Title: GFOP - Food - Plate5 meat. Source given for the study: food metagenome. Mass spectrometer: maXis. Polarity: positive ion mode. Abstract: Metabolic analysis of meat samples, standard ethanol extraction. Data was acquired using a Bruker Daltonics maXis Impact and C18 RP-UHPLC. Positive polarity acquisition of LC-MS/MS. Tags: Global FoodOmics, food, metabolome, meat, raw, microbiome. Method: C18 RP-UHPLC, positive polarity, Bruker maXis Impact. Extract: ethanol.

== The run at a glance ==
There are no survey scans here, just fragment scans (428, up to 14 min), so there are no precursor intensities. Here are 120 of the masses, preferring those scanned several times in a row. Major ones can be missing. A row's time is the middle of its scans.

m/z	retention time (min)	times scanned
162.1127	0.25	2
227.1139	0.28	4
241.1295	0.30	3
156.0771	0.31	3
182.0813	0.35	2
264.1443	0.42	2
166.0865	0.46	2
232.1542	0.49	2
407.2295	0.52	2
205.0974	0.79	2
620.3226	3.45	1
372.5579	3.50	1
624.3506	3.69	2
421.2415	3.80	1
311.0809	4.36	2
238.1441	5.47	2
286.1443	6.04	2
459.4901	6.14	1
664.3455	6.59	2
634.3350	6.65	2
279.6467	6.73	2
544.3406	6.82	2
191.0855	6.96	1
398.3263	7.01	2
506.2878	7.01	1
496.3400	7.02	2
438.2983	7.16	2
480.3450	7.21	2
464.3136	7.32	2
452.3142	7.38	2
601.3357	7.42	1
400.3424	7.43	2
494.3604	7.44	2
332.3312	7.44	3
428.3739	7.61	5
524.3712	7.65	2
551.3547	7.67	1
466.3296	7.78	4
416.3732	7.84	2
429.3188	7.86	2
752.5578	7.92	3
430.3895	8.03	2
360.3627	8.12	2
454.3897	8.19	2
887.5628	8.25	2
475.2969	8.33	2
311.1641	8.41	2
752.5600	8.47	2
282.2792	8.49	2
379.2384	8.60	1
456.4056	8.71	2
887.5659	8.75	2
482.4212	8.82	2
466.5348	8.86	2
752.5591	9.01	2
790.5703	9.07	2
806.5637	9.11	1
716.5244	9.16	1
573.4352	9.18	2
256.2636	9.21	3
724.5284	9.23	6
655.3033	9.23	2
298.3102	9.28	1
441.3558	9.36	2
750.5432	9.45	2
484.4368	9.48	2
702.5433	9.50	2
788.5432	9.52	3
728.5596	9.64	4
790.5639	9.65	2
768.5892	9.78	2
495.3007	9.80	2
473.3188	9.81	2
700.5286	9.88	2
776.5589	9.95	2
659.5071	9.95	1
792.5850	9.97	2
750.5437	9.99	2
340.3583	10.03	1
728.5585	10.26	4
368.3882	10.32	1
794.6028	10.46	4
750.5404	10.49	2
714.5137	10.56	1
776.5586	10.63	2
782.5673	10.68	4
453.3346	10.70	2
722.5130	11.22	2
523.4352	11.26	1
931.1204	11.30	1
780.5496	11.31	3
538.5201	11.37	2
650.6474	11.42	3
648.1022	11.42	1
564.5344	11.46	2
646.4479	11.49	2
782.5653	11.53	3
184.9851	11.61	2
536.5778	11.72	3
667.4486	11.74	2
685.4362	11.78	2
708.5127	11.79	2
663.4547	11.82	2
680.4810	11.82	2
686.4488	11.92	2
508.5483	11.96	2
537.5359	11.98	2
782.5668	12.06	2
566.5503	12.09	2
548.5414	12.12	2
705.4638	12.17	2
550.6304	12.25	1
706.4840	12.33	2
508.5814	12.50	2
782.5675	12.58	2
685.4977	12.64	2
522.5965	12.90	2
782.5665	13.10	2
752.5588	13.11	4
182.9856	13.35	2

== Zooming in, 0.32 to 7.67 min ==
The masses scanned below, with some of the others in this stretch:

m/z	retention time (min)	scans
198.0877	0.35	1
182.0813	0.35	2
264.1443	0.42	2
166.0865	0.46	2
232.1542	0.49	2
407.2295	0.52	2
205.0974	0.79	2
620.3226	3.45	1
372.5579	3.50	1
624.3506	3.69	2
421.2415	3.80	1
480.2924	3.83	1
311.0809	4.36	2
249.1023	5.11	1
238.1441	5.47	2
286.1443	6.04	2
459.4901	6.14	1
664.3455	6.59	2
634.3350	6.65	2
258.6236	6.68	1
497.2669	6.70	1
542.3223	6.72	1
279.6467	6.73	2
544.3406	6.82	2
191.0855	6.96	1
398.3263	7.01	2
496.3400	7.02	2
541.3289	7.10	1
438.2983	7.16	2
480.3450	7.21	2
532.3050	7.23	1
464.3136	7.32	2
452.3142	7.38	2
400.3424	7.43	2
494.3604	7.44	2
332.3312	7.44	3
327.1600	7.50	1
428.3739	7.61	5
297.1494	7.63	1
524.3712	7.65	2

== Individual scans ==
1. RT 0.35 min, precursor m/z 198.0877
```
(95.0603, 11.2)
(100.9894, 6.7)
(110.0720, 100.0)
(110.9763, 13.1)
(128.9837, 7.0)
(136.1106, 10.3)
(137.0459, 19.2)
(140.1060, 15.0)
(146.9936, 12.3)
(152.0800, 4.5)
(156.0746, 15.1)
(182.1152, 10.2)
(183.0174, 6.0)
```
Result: Tentatively N-Acetylhistidine, CC(=O)NC(Cc1cnc[nH]1)C(=O)O (C8H11N3O3, [M+H]+). The call may need more than this one scan. Confidence 0.64.
Assigned peaks: 95.0603 C5H7N2+ loss of C3H5NO3; 110.0720 C5H8N3+ loss of C3H4O3
Candidates for C8H11N3O3 [M+H]+, with the chance of each: N-Acetylhistidine, CC(=O)NC(Cc1cnc[nH]1)C(=O)O (0.64); not listed (0.36)

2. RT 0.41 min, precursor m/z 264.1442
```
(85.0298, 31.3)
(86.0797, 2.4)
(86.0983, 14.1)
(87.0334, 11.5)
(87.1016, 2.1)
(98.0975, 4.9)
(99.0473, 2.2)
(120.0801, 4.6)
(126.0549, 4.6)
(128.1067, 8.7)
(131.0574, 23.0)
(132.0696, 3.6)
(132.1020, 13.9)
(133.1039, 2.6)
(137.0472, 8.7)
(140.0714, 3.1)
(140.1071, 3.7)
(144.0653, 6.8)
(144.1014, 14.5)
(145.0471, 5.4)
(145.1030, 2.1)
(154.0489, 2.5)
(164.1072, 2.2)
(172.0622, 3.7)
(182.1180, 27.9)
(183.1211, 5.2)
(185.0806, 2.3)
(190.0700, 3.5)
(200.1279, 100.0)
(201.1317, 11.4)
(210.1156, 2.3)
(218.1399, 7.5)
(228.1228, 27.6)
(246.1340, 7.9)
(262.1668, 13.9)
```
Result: Tentative composition C11H22NO6+. The call may need more than this one scan.

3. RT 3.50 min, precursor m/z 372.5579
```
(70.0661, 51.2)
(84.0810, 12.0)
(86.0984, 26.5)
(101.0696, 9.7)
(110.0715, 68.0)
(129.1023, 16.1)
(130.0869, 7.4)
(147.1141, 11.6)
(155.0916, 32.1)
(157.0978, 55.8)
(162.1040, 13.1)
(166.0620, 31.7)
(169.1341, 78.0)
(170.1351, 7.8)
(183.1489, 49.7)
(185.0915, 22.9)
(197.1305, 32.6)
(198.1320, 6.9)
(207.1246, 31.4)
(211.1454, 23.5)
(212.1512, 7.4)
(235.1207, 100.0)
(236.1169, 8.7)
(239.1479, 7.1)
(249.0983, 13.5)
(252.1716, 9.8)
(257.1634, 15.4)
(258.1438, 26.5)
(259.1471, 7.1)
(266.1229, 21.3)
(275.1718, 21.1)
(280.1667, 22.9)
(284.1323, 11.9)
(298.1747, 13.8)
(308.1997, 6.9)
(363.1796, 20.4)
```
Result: Small ions: 169.1341 C9H17N2O+, 157.0978 C7H13N2O2+, 130.0869 C6H12NO2+, 110.0715 C5H8N3+, 84.0810 C5H10N+. Often a marker: 110.0715 (histidine immonium); isomers are possible.

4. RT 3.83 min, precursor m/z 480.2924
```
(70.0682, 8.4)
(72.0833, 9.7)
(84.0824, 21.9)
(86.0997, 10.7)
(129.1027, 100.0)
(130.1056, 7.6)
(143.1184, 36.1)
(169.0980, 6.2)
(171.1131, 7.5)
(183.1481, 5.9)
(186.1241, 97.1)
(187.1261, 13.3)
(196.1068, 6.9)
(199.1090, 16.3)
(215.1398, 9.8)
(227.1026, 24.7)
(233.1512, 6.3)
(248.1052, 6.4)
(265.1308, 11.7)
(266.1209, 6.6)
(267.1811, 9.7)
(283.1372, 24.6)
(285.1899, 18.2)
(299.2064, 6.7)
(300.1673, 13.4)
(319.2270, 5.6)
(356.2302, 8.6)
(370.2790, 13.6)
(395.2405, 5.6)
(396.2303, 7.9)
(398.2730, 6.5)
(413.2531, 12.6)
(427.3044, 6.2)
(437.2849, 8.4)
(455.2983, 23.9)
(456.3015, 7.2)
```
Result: Small ions: 169.0980 C8H13N2O2+, 143.1184 C7H15N2O+, 129.1027 C6H13N2O+.

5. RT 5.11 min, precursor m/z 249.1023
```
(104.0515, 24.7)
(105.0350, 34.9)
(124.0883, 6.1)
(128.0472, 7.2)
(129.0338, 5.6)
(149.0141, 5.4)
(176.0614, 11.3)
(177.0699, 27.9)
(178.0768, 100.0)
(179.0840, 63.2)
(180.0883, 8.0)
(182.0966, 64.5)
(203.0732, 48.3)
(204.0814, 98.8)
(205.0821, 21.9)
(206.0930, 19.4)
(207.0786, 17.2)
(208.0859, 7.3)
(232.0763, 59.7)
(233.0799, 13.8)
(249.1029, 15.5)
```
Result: Losses from the precursor: NH3 to 232.0763, CH3NO to 204.0814.

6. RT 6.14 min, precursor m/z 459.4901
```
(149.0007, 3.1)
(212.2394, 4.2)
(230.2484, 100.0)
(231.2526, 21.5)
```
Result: Tentative composition C28H63N2O2+. Confidence 0.71.
Assigned peaks: 230.2484 C14H32NO+

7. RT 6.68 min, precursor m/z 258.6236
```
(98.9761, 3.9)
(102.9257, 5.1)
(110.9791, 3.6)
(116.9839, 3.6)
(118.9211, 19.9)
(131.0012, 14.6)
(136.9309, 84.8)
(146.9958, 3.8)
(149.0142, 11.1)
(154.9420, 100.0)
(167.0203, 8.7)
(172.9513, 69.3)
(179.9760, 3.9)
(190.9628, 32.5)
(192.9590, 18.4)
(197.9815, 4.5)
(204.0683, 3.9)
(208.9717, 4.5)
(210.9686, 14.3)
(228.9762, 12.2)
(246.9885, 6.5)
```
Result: Reads as inorganic or metal-containing ion. Confidence 0.80.

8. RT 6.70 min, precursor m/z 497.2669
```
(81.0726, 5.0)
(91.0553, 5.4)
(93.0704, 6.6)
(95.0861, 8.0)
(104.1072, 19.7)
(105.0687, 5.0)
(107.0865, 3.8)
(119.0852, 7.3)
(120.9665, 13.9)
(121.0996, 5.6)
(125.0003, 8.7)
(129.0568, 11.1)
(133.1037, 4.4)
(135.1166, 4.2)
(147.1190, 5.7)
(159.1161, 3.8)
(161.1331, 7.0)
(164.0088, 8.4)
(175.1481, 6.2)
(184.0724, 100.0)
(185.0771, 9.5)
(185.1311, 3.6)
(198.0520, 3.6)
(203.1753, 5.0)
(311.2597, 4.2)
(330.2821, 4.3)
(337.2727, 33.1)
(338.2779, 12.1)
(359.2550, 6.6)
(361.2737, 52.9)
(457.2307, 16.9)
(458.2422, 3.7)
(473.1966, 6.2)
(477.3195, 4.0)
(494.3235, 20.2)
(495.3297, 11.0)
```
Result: Small ions: 161.1331 C12H17+, 104.1072 C5H14NO+, 95.0861 C7H11+, 93.0704 C7H9+. Often a marker: 104.1072 (choline); isomers are possible.

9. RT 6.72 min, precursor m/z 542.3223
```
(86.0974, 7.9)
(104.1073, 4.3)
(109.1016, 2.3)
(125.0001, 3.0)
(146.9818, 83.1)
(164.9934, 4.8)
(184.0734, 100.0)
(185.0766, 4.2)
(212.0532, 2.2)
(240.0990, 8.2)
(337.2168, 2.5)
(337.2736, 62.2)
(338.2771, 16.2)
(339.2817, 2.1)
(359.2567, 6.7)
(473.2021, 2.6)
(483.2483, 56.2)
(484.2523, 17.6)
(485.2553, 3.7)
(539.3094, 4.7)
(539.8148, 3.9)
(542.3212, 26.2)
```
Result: Tentative composition C26H50NNaO7P+. Confidence 0.87. Class: Glycerophospholipids.
Assigned peaks: 86.0974 C5H12N+; 104.1073 C5H14NO+; 146.9818 C2H5NaO4P+; 164.9934 C2H7NaO5P+; 337.2736 C19H38NaO3+; 359.2567 C21H36NaO3+ loss of C5H14NO4P; 483.2483 C23H41NaO7P+ loss of C3H9N; 542.3212 C26H50NNaO7P+ precursor

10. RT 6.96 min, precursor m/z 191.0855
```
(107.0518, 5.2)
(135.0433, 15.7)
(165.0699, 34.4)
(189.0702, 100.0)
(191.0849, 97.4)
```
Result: Tentative composition C15H11+.

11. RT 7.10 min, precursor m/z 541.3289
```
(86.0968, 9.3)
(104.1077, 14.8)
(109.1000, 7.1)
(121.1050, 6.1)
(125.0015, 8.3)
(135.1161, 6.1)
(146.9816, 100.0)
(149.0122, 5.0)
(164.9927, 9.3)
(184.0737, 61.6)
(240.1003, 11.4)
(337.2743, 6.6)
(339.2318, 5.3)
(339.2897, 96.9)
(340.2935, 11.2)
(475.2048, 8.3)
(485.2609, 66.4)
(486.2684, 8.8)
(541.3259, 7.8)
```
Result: Small ions: 104.1077 C5H14NO+, 86.0968 C5H12N+.

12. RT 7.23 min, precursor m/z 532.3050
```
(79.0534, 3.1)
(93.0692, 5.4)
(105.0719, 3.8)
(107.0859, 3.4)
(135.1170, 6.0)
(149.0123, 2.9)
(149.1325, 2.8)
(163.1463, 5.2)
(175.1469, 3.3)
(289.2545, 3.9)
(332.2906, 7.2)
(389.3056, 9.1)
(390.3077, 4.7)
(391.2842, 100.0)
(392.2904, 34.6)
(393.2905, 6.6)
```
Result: Composition C26H47NO8P+; not identified further.

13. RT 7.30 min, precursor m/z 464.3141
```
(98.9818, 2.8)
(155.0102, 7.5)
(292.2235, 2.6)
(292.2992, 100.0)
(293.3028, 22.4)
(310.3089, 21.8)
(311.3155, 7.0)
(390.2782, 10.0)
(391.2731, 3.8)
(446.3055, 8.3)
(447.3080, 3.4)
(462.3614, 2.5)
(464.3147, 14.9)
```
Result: Composition C23H47NO6P+; not identified further. A better scan would help confirm this.

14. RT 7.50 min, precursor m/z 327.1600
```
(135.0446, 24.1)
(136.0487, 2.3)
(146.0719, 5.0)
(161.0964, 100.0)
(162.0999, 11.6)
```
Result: C20H23O4+; most likely C20H22O4 as [M+H]+. No structure assigned. Confidence 0.88.
Assigned peaks: 135.0446 C8H7O2+ loss of C12H16O2; 161.0964 C11H13O+ loss of C9H10O3

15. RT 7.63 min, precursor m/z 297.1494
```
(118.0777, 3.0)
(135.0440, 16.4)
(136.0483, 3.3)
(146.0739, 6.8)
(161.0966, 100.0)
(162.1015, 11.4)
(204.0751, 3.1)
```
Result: C19H21O3+; most likely C19H20O3 as [M+H]+. No structure assigned. Confidence 0.73.
Assigned peaks: 135.0440 C8H7O2+ loss of C11H14O; 161.0966 C11H13O+ loss of C8H8O2
Candidates for C19H20O3 [M+H]+, with the chance of each: 1-(4-tert-butylphenyl)-2-(4-methoxyphenyl)ethane-1,2-dione, COc1ccc(C(=O)C(=O)c2ccc(C(C)(C)C)cc2)cc1 (0.11); not listed (0.89)

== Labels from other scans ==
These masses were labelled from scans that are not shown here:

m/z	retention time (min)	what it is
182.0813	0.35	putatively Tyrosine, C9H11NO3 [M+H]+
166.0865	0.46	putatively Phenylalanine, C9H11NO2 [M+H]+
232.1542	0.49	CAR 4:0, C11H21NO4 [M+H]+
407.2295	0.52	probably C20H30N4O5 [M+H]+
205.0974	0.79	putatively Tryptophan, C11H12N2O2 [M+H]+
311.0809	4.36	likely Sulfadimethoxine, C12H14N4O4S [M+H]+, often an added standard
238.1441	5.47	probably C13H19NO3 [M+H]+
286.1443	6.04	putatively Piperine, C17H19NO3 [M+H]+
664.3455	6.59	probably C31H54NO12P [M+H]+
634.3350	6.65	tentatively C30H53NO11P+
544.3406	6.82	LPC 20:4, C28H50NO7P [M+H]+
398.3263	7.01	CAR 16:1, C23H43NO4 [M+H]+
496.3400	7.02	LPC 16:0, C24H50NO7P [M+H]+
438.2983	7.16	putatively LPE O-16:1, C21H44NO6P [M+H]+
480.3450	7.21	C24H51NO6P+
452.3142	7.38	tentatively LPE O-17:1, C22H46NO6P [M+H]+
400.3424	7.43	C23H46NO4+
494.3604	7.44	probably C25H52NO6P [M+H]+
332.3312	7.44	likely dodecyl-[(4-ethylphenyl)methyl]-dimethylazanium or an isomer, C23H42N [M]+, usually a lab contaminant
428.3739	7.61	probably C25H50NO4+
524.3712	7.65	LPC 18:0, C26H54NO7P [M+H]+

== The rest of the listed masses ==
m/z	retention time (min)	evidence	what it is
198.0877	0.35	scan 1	tentatively N-Acetylhistidine, C8H11N3O3 [M+H]+
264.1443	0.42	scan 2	tentatively C11H22NO6+
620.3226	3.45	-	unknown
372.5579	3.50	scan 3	unknown
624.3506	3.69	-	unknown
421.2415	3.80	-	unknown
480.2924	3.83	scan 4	unknown
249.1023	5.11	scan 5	unknown
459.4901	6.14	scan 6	tentatively C28H63N2O2+
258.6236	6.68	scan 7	probably an inorganic or metal-containing ion
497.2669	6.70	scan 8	unknown
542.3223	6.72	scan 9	tentatively C26H50NNaO7P+
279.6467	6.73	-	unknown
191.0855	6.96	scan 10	tentatively C15H11+
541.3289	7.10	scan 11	unknown
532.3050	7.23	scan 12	probably C26H47NO8P+
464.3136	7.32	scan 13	probably C23H47NO6P+
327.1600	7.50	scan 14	probably C20H22O4 [M+H]+
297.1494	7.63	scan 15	probably C19H20O3 [M+H]+